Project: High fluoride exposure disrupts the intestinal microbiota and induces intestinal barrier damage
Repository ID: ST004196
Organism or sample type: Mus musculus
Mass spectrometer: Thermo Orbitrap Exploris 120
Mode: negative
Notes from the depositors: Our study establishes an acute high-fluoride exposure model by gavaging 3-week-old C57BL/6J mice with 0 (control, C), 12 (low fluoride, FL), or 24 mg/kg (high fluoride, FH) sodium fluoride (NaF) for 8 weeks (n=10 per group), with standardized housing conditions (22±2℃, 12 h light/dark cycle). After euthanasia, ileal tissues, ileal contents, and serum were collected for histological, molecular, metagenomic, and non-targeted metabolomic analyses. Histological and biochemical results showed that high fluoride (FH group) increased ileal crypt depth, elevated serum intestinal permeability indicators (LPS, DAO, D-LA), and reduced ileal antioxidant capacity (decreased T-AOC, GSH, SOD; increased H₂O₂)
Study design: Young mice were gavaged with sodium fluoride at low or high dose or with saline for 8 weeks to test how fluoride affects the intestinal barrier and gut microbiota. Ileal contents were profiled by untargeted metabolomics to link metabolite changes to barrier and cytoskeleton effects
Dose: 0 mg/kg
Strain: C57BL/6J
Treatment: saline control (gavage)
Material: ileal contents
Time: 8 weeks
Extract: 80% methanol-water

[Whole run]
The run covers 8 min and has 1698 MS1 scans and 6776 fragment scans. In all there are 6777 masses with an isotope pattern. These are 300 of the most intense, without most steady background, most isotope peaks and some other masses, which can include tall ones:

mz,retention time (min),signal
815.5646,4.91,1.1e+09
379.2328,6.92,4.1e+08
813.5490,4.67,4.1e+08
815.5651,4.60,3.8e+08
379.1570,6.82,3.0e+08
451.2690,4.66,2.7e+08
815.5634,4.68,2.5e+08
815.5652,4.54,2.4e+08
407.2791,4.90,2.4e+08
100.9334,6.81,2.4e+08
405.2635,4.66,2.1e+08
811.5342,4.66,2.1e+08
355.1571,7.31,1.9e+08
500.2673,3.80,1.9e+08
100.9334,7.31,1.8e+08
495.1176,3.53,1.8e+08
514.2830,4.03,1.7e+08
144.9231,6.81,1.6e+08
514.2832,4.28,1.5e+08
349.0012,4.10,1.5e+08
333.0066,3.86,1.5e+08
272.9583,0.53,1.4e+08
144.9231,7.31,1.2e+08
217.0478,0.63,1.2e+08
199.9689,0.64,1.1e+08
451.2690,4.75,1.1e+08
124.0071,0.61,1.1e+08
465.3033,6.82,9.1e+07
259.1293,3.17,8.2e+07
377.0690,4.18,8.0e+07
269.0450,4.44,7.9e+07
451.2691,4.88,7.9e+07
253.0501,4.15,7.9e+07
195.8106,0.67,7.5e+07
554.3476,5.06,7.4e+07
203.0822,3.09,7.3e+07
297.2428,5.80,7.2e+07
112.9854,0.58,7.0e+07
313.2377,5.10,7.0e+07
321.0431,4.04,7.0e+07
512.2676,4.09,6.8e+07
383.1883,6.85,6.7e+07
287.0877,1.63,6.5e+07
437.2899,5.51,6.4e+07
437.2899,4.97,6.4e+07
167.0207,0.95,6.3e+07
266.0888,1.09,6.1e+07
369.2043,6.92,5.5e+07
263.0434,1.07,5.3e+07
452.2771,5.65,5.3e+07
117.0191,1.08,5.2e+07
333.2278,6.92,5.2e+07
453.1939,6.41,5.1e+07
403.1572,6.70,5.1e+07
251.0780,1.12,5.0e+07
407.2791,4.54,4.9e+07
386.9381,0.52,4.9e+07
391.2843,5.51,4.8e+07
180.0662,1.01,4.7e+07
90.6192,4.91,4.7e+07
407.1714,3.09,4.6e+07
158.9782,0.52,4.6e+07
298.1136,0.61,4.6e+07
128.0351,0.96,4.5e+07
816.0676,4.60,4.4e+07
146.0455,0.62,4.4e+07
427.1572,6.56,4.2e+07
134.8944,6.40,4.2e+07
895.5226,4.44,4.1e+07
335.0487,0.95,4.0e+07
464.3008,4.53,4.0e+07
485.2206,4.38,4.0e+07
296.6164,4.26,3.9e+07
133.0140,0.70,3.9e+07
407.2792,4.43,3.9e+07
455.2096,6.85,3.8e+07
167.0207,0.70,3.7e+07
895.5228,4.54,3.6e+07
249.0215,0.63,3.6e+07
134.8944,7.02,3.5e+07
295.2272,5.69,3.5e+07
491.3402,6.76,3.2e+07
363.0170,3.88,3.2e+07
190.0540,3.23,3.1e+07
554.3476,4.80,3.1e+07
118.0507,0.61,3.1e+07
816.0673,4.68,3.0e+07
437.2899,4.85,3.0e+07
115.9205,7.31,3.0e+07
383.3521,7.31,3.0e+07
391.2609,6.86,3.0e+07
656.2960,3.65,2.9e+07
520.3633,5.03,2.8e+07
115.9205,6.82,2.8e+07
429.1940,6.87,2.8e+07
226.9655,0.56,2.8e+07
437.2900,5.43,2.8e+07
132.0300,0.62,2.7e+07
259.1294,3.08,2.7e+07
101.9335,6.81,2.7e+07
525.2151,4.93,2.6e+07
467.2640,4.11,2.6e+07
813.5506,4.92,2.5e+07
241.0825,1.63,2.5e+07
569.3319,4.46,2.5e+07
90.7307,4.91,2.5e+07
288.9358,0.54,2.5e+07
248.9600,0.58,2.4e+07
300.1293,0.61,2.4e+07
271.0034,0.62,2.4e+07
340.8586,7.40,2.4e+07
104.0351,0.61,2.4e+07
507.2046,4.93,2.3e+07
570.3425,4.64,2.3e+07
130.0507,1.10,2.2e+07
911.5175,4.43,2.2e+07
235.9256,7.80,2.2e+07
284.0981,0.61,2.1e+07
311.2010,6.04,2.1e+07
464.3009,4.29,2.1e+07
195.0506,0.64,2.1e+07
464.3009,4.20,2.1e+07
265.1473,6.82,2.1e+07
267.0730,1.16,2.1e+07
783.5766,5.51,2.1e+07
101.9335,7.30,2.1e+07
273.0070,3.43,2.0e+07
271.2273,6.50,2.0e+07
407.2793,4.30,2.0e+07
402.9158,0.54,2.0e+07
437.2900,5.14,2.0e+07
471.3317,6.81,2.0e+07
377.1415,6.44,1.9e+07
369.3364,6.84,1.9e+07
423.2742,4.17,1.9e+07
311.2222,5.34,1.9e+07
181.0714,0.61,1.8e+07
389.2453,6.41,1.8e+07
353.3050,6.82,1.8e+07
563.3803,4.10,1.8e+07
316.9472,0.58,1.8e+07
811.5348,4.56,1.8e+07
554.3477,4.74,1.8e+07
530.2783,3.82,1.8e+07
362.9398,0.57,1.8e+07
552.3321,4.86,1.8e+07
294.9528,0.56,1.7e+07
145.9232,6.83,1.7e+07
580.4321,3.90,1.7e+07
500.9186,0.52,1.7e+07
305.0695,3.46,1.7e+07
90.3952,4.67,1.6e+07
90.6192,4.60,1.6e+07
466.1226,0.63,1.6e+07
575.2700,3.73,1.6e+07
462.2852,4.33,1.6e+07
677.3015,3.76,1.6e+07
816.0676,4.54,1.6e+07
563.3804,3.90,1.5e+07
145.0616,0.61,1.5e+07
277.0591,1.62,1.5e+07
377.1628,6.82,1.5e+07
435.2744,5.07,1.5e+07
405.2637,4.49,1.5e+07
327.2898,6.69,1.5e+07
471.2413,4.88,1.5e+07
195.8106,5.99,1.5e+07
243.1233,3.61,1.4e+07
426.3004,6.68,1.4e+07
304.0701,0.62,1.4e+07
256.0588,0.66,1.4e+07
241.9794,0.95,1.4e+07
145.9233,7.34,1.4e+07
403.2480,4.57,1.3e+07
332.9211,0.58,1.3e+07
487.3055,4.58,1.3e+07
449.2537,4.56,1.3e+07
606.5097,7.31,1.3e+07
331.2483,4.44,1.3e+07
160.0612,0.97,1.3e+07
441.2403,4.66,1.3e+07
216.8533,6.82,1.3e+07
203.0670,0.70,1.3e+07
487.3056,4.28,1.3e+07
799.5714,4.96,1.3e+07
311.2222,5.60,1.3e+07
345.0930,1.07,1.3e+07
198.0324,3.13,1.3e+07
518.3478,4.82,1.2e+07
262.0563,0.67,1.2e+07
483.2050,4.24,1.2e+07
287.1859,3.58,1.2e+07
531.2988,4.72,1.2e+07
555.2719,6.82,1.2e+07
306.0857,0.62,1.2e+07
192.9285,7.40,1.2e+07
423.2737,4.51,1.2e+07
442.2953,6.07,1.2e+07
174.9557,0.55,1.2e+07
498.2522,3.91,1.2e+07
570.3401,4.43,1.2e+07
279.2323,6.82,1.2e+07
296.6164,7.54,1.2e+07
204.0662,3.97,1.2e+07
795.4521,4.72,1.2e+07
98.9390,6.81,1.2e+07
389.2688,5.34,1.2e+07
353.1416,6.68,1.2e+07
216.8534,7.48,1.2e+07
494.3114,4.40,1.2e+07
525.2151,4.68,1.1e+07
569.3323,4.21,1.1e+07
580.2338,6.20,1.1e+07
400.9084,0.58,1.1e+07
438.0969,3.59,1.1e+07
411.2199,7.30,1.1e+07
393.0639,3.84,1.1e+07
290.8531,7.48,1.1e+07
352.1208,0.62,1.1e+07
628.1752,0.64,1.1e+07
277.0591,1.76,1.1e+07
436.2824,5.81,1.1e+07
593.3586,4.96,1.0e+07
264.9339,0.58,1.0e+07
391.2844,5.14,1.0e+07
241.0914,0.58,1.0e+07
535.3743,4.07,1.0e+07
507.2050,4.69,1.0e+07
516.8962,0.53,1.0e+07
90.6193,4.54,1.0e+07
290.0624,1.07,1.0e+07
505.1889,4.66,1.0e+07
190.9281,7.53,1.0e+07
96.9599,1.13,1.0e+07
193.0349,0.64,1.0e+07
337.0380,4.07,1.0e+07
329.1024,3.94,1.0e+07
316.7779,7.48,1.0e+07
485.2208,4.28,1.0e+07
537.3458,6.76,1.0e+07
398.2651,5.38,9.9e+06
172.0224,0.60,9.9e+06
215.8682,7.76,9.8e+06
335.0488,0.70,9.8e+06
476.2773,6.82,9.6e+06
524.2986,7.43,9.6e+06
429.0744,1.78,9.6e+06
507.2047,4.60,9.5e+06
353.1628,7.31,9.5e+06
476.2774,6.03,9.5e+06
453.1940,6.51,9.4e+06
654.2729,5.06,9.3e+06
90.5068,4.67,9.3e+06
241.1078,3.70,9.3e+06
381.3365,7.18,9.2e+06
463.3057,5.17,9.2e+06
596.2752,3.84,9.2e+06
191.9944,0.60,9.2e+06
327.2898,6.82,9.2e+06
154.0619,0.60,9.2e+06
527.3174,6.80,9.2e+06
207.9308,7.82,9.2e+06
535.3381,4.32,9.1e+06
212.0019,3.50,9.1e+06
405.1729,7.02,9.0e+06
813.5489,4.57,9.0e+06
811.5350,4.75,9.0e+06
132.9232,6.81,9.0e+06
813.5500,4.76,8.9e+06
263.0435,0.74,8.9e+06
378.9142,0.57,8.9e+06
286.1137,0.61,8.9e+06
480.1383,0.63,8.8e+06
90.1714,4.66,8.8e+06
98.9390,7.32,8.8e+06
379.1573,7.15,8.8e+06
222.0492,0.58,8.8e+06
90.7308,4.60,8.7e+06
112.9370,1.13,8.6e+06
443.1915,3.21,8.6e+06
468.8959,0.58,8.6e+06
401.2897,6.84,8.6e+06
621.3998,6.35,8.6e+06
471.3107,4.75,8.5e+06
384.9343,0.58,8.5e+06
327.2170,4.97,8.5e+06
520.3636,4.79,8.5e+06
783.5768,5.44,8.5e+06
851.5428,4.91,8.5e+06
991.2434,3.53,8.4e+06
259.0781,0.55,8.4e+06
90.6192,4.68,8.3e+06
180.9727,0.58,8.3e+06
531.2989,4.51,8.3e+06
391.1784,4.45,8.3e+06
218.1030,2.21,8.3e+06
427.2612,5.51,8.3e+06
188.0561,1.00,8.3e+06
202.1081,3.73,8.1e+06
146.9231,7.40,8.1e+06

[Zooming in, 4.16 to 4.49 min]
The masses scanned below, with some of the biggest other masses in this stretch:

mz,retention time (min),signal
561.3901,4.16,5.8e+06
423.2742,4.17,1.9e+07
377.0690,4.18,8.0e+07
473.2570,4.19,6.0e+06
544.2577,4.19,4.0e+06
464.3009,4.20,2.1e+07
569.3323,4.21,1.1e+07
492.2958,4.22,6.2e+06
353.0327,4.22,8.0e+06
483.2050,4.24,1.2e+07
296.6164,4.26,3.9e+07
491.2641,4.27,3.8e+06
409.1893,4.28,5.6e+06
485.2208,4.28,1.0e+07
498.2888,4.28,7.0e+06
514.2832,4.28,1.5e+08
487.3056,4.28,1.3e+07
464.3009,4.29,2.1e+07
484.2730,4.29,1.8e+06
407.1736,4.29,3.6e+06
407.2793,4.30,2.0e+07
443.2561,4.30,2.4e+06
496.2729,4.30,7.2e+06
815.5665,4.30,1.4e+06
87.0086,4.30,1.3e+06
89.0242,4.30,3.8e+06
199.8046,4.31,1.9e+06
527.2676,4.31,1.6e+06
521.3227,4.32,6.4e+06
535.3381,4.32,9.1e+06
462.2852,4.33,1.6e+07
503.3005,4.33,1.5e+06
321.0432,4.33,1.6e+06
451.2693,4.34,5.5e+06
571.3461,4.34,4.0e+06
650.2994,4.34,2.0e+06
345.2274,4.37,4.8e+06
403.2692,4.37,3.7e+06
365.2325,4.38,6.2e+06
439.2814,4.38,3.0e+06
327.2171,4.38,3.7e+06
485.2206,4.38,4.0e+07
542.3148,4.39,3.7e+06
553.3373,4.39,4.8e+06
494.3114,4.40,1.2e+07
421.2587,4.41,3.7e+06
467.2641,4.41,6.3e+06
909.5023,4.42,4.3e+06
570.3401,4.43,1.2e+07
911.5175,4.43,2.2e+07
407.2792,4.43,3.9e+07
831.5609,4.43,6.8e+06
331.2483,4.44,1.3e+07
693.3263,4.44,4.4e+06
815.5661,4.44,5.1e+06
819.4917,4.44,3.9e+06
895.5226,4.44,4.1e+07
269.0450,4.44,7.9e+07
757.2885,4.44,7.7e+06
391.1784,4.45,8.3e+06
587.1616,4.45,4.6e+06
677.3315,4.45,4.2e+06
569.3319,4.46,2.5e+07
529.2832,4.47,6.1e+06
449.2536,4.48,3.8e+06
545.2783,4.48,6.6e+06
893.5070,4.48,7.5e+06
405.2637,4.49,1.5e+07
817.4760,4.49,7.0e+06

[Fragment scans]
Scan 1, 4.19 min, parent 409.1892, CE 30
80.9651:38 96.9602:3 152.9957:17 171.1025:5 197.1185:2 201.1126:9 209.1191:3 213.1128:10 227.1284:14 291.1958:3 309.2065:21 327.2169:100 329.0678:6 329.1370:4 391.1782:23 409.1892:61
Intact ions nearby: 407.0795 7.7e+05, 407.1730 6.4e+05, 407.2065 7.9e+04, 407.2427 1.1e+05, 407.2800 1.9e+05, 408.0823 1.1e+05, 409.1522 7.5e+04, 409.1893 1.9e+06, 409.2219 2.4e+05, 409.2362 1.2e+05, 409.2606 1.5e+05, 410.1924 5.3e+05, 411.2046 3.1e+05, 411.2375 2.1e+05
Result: Composition C18H33O8S-; not identified further. (p = 0.99). Likely class: Fatty Acyls.
Peak formulas, by exact mass:
80.9651 HO3S-
171.1025 C9H15O3-
201.1126 C10H17O4-
213.1128 C11H17O4-
227.1284 C12H19O4-
309.2065 C18H29O4-
327.2169 C18H31O5- loss of H2O3S
391.1782 C18H31O7S- loss of H2O
409.1892 C18H33O8S- precursor

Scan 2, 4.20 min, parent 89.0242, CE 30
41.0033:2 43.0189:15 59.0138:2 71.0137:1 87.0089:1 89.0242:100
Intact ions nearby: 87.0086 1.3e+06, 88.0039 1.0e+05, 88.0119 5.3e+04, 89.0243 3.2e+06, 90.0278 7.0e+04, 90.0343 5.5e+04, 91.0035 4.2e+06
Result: Composition C3H5O3-; not identified further. May be an in-source fragment. (p = 1.00).
Peak formulas, by exact mass:
41.0033 C2HO- loss of CH4O2
43.0189 C2H3O- loss of CH2O2
59.0138 C2H3O2- loss of CH2O
71.0137 C3H3O2- loss of H2O
89.0242 C3H5O3- precursor

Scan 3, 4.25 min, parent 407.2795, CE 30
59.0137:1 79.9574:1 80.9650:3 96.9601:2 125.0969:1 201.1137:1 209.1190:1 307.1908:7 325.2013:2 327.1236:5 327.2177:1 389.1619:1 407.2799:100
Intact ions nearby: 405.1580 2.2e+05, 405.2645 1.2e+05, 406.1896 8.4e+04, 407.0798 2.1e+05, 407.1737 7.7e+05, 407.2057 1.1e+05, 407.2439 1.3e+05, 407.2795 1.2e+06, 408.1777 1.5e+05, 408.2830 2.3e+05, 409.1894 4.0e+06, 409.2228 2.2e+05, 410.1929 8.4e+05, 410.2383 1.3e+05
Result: Tentative composition C24H39O5-. May be an in-source fragment.

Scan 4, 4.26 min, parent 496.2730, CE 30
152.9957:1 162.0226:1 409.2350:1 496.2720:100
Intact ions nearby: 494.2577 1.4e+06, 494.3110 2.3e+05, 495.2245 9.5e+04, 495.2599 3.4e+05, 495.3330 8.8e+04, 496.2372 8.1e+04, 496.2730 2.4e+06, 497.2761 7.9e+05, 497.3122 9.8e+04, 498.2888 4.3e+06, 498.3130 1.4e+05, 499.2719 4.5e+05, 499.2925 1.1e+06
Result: Tentative composition C26H42NO6S-. Another ion of the same compound would help confirm this.

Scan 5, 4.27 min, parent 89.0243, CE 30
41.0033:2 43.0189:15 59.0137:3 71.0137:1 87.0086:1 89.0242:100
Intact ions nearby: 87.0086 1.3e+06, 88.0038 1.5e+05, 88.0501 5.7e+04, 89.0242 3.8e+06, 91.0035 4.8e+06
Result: Composition C3H5O3-; not identified further. May be an in-source fragment. (p = 1.00).
Peak formulas, by exact mass:
41.0033 C2HO- loss of CH4O2
43.0189 C2H3O- loss of CH2O2
59.0137 C2H3O2- loss of CH2O
71.0137 C3H3O2- loss of H2O
89.0242 C3H5O3- precursor

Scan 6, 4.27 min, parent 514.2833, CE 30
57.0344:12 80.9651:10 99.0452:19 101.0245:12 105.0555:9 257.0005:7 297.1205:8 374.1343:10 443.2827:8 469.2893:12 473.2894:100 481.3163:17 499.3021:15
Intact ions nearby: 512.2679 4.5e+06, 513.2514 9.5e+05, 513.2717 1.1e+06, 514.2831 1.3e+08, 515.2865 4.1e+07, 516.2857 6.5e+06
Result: Tentative composition C26H44NO7S-. This scan alone may not settle the call. Some main peaks are unassigned, so the spectrum may be mixed.

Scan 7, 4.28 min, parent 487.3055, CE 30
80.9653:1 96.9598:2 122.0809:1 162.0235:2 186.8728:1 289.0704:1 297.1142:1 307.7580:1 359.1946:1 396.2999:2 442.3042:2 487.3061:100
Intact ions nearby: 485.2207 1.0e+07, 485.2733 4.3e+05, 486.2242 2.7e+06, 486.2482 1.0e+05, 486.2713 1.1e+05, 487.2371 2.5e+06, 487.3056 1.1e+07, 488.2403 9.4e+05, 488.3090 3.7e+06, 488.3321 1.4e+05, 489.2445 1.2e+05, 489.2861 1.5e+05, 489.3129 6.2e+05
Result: Composition C29H43O6-; not identified further. Another ion of the same compound would help confirm this.

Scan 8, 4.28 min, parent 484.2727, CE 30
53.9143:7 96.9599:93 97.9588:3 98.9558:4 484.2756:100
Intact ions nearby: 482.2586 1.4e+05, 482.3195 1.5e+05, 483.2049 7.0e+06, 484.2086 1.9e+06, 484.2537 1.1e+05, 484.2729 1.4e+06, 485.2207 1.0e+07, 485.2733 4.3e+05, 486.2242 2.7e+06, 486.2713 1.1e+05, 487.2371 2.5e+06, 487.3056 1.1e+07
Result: Formula candidates: C25H42NO6S- 0.53. The first would be C25H43NO6S as [M-H]-. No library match. The spectrum may be mixed.

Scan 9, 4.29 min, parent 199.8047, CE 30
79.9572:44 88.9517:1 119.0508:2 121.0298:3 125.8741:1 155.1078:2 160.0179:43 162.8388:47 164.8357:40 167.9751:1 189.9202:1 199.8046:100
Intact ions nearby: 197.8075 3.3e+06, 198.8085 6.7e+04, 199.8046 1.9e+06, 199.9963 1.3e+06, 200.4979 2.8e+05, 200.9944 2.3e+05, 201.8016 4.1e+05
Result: Reads as inorganic or metal-containing ion. (p = 0.80)

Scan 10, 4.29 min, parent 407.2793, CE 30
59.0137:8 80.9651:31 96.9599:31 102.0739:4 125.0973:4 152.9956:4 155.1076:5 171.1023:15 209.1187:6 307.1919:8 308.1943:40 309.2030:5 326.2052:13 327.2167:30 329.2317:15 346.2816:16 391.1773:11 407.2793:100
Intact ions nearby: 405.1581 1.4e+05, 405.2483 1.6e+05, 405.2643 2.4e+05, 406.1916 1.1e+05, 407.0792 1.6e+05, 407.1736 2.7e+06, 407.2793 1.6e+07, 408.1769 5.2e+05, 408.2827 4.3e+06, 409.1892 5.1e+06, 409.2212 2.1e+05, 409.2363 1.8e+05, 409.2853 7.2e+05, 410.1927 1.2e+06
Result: Composition C24H39O5-; not identified further. This scan alone may not settle the call.

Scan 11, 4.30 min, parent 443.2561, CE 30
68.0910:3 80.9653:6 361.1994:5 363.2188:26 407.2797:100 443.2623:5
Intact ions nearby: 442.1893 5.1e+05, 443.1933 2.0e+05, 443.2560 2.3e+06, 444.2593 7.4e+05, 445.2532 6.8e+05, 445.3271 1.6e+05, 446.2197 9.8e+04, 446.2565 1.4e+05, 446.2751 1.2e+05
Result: Tentatively cholic acid, CC(CCC(=O)O)C1CCC2C3C(O)CC4CC(O)CCC4(C)C3CC(O)C12C (C24H40O5, [M+Cl]-). (p = 0.62). Likely class: Steroids and steroid derivatives.
Peak formulas, by exact mass:
407.2797 C24H39O5- loss of HCl
Structure candidates for C24H40O5 [M+Cl]-, most likely first:
cholic acid, CC(CCC(=O)O)C1CCC2C3C(O)CC4CC(O)CCC4(C)C3CC(O)C12C, p=0.62
3alpha,11beta,12beta-Trihydroxy-5beta-cholan-24-oic Acid, CC(CCC(=O)O)C1CCC2C3CCC4CC(O)CCC4(C)C3C(O)C(O)C12C, p=0.07
Muricholic acid, CC(CCC(=O)O)C1CCC2C3C(O)C(O)C4CC(O)CCC4(C)C3CCC12C, p=0.07
1,3,12-Trihydroxycholan-24-oic acid, CC(CCC(=O)O)C1CCC2C3CCC4CC(O)CC(O)C4(C)C3CC(O)C12C, p=0.05
CC(CCC(=O)O)C1CCC2C3C(O)CC4CC(O)CCC4(C)C3C(O)CC12C, p=0.04
none of these, p=0.15

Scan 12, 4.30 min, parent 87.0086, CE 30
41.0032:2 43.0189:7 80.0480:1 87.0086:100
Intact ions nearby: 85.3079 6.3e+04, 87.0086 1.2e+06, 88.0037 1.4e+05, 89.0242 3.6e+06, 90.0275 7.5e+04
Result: Composition C3H3O3-; not identified further. (p = 1.00).
Peak formulas, by exact mass:
41.0032 C2HO- loss of CH2O2
43.0189 C2H3O- loss of CO2
87.0086 C3H3O3- precursor

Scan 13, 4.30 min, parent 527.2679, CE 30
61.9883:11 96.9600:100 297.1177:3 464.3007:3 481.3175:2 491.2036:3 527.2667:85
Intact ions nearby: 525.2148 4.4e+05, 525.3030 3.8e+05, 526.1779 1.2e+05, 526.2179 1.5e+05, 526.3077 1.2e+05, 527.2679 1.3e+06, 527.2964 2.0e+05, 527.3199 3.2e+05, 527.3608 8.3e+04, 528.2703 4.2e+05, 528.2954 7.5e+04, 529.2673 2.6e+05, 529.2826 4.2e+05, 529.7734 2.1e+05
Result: Tentative composition C27H43O8S-. Another ion of the same compound would help confirm this. (p = 0.59).
Peak formulas, by exact mass:
96.9600 HO4S-
527.2667 C27H43O8S- precursor

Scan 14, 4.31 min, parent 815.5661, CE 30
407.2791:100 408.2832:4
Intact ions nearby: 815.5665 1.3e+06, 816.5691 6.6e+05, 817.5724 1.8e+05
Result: Composition C48H79O10-; not identified further. (p = 0.98). Likely class: Steroids and steroid derivatives.
Peak formulas, by exact mass:
407.2791 C24H39O5-

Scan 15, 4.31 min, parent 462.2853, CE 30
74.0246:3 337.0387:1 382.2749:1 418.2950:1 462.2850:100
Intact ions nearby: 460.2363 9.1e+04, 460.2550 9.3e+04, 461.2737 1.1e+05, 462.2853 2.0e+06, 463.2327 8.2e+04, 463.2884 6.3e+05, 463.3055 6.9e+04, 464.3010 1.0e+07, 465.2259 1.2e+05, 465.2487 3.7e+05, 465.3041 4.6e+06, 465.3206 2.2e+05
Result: Likely formula C26H41NO6 ([M-H]-, ion C26H40NO6-). (p = 0.99). Likely class: Steroids and steroid derivatives.
Peak formulas, by exact mass:
74.0246 C2H4NO2-
382.2749 C25H36NO2- loss of CH4O4
418.2950 C25H40NO4- loss of CO2
462.2850 C26H40NO6- precursor
Structure candidates for C26H41NO6 [M-H]-, most likely first:
CC(CCC(=O)NCC(=O)O)C1CCC2C3C(O)CC4CC(=O)CCC4(C)C3CC(O)C12C (in silico), p=0.11
none of these, p=0.89

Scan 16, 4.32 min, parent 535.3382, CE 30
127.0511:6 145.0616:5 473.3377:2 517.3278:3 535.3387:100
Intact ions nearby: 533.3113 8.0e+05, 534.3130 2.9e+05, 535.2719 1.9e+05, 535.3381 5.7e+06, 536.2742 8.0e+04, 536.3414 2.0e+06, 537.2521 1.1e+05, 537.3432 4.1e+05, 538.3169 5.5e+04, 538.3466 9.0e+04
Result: Gln-CA, CC(CCC(=O)NC(CCC(N)=O)C(=O)O)C1CCC2C3C(O)CC4CC(O)CCC4(C)C3CC(O)C12C or a close isomer (C29H48N2O7, [M-H]-). (p = 1.00). Likely class: Steroids and steroid derivatives.
Peak formulas, by exact mass:
127.0511 C5H7N2O2-
145.0616 C5H9N2O3-
473.3377 C28H45N2O4- loss of CH2O3
517.3278 C29H45N2O6- loss of H2O
535.3387 C29H47N2O7- precursor

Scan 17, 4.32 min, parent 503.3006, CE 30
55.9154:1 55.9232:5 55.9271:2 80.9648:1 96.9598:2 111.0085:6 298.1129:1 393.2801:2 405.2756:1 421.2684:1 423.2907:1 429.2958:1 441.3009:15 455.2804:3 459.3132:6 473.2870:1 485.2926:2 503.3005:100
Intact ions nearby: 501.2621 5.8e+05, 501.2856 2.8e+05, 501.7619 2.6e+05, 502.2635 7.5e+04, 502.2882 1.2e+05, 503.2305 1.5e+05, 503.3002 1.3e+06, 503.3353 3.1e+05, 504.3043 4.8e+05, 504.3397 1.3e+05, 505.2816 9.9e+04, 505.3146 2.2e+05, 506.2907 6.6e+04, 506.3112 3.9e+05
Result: Likely formula C29H44O7 ([M-H]-, ion C29H43O7-). (p = 0.93).
Peak formulas, by exact mass:
111.0085 C5H3O3-
393.2801 C27H37O2-
423.2907 C28H39O3- loss of CH4O4
441.3009 C28H41O4- loss of CH2O3
455.2804 C28H39O5- loss of CH4O2
503.3005 C29H43O7- precursor

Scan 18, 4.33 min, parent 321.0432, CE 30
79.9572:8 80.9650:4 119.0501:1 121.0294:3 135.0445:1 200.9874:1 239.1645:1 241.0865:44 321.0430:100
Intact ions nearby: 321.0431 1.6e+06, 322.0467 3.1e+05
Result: Likely formula C15H14O6S ([M-H]-, ion C15H13O6S-). (p = 0.99).
Peak formulas, by exact mass:
80.9650 HO3S-
121.0294 C7H5O2-
241.0865 C15H13O3- loss of SO3
321.0430 C15H13O6S- precursor
Structure candidates for C15H14O6S [M-H]-, most likely first:
O=S(=O)(O)Oc1ccc(C2COc3cc(O)ccc3C2)cc1, p=0.44
O=S(=O)(O)Oc1ccc2c(c1)OCC(c1ccc(O)cc1)C2 (in silico), p=0.03
none of these, p=0.53

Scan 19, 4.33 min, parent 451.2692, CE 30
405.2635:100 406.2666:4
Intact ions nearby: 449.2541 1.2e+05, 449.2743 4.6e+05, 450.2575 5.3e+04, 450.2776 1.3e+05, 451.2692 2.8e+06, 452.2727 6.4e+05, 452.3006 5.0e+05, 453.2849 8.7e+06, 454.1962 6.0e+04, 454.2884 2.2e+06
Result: Composition C25H39O7-; not identified further. (p = 1.00). Likely class: Steroids and steroid derivatives.
Peak formulas, by exact mass:
405.2635 C24H37O5- loss of CH2O2

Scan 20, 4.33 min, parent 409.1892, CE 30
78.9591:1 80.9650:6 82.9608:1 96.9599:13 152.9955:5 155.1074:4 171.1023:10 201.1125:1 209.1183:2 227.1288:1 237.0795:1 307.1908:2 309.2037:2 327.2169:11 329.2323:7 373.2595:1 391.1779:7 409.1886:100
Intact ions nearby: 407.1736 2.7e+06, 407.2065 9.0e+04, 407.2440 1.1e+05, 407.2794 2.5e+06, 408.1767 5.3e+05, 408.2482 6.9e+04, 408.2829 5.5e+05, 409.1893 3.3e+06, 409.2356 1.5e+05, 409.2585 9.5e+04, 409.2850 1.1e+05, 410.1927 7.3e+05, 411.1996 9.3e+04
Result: Likely formula C18H34O8S ([M-H]-, ion C18H33O8S-). (p = 0.99). Likely class: Fatty Acyls.
Peak formulas, by exact mass:
80.9650 HO3S-
96.9599 HO4S-
155.1074 C9H15O2-
171.1023 C9H15O3-
201.1125 C10H17O4-
209.1183 C12H17O3-
227.1288 C12H19O4-
237.0795 C9H17O5S-
307.1908 C18H27O4-
327.2169 C18H31O5- loss of H2O3S
329.2323 C18H33O5- loss of SO3
391.1779 C18H31O7S- loss of H2O
409.1886 C18H33O8S- precursor

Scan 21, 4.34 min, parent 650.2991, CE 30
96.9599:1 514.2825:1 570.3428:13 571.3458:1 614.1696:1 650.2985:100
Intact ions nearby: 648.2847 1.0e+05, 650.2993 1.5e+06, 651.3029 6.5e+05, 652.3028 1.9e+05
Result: Tentative composition C33H48NO10S-. (p = 0.54).
Peak formulas, by exact mass:
96.9599 HO4S-
514.2825 C26H44NO7S-
570.3428 C33H48NO7- loss of SO3
650.2985 C33H48NO10S- precursor

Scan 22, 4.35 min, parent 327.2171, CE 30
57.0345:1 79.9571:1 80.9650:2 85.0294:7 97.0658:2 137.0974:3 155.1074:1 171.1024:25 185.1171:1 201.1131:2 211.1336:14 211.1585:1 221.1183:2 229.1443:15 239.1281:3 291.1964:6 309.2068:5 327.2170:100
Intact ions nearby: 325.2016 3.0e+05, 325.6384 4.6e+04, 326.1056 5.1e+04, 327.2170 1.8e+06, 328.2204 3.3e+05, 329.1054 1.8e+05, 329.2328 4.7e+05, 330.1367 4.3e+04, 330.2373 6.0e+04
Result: [M-H]- of C18H32O5. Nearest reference: FA 18:2;O3; the fit is partial. Belongs to fatty acid.
Peak formulas, by exact mass:
85.0294 C4H5O2-
97.0658 C6H9O-
137.0974 C9H13O-
171.1024 C9H15O3-
185.1171 C10H17O3-
211.1336 C12H19O3-
229.1443 C12H21O4- loss of C6H10O
239.1281 C13H19O4- loss of C5H12O
291.1964 C18H27O3- loss of 2 H2O
327.2170 C18H31O5- precursor

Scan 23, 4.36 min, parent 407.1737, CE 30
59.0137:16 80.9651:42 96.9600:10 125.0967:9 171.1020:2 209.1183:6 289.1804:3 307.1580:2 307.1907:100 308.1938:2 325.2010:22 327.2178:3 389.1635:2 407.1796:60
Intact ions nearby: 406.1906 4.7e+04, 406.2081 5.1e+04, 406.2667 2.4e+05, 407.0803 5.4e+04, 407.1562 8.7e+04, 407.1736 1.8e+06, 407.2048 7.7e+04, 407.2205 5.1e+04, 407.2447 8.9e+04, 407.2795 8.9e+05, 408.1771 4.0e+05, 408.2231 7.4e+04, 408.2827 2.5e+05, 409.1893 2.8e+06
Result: Composition C18H31O8S-; not identified further. (p = 0.92).
Peak formulas, by exact mass:
59.0137 C2H3O2-
80.9651 HO3S-
96.9600 HO4S-
125.0967 C8H13O-
209.1183 C12H17O3-
307.1907 C18H27O4-
325.2010 C18H29O5- loss of H2O3S

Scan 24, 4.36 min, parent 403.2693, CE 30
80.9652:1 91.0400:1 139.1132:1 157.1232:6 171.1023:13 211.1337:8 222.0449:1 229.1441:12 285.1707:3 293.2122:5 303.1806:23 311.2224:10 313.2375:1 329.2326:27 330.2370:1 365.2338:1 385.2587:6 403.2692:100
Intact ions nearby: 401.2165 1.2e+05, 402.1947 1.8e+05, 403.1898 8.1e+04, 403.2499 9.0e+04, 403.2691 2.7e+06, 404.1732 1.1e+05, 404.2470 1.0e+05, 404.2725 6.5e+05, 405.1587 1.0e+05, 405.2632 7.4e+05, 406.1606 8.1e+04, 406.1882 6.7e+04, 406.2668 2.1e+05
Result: Composition C21H39O7-; not identified further. (p = 1.00). Likely class: Fatty Acyls.
Peak formulas, by exact mass:
139.1132 C9H15O-
157.1232 C9H17O2-
171.1023 C9H15O3-
211.1337 C12H19O3-
229.1441 C12H21O4-
285.1707 C15H25O5-
293.2122 C18H29O3-
303.1806 C15H27O6-
311.2224 C18H31O4- loss of C3H8O3
329.2326 C18H33O5- loss of C3H6O2
385.2587 C21H37O6- loss of H2O
403.2692 C21H39O7- precursor

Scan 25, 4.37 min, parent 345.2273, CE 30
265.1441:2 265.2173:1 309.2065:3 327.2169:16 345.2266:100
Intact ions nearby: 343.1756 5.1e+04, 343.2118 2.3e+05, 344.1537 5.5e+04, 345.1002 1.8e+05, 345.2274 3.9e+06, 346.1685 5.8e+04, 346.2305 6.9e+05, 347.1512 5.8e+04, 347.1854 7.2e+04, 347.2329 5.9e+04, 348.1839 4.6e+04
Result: Likely formula C18H34O6 ([M-H]-, ion C18H33O6-). (p = 0.99). Likely class: Fatty Acyls.
Peak formulas, by exact mass:
265.1441 C15H21O4-
265.2173 C17H29O2- loss of CH4O4
309.2065 C18H29O4- loss of 2 H2O
327.2169 C18H31O5- loss of H2O
345.2266 C18H33O6- precursor
Structure candidates for C18H34O6 [M-H]-, most likely first:
Phloionic acid, O=C(O)CCCCCCCC(O)C(O)CCCCCCCC(=O)O, p=0.23
O=C(O)CCCCCCCCC(O)C(O)CCCCCCC(=O)O (in silico), p=0.05
13-(2,3-dihydroxycyclopentyl)-6,7-dihydroxytridecanoic acid, O=C(O)CCCCC(O)C(O)CCCCCCC1CCC(O)C1O, p=0.04
O=C(O)CCCCCCCCCC(O)C(O)CCCCCC(=O)O (in silico), p=0.03
none of these, p=0.65

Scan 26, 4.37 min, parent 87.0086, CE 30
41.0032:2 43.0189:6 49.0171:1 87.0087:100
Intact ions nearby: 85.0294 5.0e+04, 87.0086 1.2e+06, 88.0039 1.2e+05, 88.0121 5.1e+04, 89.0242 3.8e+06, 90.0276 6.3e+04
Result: Composition C3H3O3-; not identified further. (p = 1.00).
Peak formulas, by exact mass:
41.0032 C2HO- loss of CH2O2
43.0189 C2H3O- loss of CO2
87.0087 C3H3O3- precursor

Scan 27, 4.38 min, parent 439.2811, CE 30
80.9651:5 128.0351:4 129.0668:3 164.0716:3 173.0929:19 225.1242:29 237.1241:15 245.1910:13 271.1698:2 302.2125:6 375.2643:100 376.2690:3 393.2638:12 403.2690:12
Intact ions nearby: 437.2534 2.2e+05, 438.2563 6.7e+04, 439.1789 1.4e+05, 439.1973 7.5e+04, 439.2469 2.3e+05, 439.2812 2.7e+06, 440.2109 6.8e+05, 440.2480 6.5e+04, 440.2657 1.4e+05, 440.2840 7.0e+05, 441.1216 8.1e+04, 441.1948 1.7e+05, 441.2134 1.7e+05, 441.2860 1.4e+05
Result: Mass differences fit CH2O2 + H2O to 375.2643. Formula candidates: C23H39N2O6- 0.34. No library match.

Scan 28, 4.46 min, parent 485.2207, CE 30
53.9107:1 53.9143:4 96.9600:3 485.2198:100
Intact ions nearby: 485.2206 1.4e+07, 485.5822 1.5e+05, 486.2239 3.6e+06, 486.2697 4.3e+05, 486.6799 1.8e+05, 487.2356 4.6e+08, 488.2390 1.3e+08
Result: Tentative composition C24H37O8S-.

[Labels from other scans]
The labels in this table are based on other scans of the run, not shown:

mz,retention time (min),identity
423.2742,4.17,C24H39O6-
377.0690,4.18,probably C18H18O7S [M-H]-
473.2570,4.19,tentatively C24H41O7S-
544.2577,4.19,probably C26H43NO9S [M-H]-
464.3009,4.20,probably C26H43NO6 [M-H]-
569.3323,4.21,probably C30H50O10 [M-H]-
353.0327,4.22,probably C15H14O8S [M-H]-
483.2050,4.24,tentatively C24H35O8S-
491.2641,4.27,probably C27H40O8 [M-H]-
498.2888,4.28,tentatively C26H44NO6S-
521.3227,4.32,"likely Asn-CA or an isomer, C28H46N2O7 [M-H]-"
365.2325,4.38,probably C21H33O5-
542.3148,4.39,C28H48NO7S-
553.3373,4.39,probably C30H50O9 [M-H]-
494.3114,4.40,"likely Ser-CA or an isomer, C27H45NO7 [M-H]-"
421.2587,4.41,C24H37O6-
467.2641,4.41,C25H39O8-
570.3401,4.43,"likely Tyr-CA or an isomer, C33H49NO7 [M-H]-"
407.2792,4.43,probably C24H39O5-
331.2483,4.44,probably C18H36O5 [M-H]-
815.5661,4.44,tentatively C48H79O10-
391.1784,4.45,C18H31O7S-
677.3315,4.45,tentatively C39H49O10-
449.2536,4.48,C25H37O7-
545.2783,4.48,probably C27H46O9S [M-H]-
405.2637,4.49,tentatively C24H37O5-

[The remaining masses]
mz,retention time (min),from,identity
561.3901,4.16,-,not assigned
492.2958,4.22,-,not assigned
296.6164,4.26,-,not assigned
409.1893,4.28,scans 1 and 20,probably C18H34O8S [M-H]-
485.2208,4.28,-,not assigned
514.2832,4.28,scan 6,tentatively C26H44NO7S- (the spectrum may be mixed)
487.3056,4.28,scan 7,probably C29H43O6-
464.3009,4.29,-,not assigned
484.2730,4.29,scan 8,not assigned
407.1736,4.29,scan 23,C18H31O8S-
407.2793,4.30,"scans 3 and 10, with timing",probably [M-H]- of the molecule that gives 443.2561 (tentatively cholic acid)
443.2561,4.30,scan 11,"tentatively cholic acid, C24H40O5 [M+Cl]-"
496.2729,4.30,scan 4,tentatively C26H42NO6S-
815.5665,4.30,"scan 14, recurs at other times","C48H79O10- (perhaps background, or a peak's tail)"
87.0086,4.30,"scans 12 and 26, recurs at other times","C3H3O3- (perhaps background, or a peak's tail)"
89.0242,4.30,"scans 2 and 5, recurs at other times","C3H5O3- (perhaps background, or a peak's tail)"
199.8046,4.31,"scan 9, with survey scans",probably an isotope peak of 197.8076
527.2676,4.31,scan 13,tentatively C27H43O8S-
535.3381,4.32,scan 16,"Gln-CA or an isomer, C29H48N2O7 [M-H]-"
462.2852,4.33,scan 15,probably C26H41NO6 [M-H]-
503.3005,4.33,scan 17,probably C29H44O7 [M-H]-
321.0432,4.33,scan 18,probably C15H14O6S [M-H]-
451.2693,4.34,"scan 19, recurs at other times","C25H39O7- (perhaps background, or a peak's tail)"
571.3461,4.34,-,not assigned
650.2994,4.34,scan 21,tentatively C33H48NO10S-
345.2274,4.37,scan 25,probably C18H34O6 [M-H]-
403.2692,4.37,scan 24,C21H39O7-
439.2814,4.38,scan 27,not assigned
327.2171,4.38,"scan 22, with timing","tentatively FA 18:2;O3 or an isomer, C18H32O5 [M-H]-, though it may just be an in-source fragment of the molecule that gives 345.2274 (C18H34O6)"
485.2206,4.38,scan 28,tentatively C24H37O8S-
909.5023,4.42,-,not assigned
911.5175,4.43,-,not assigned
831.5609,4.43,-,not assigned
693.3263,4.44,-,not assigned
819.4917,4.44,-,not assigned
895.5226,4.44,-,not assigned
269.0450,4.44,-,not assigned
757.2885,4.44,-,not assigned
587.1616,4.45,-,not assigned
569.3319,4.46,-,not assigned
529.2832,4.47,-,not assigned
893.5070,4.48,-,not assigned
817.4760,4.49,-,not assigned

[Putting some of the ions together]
- At 4.30 min, 2 masses probably come from one molecule, tentatively cholic acid (C24H40O5): 443.2561 [M+Cl]- and 407.2793 [M-H]-.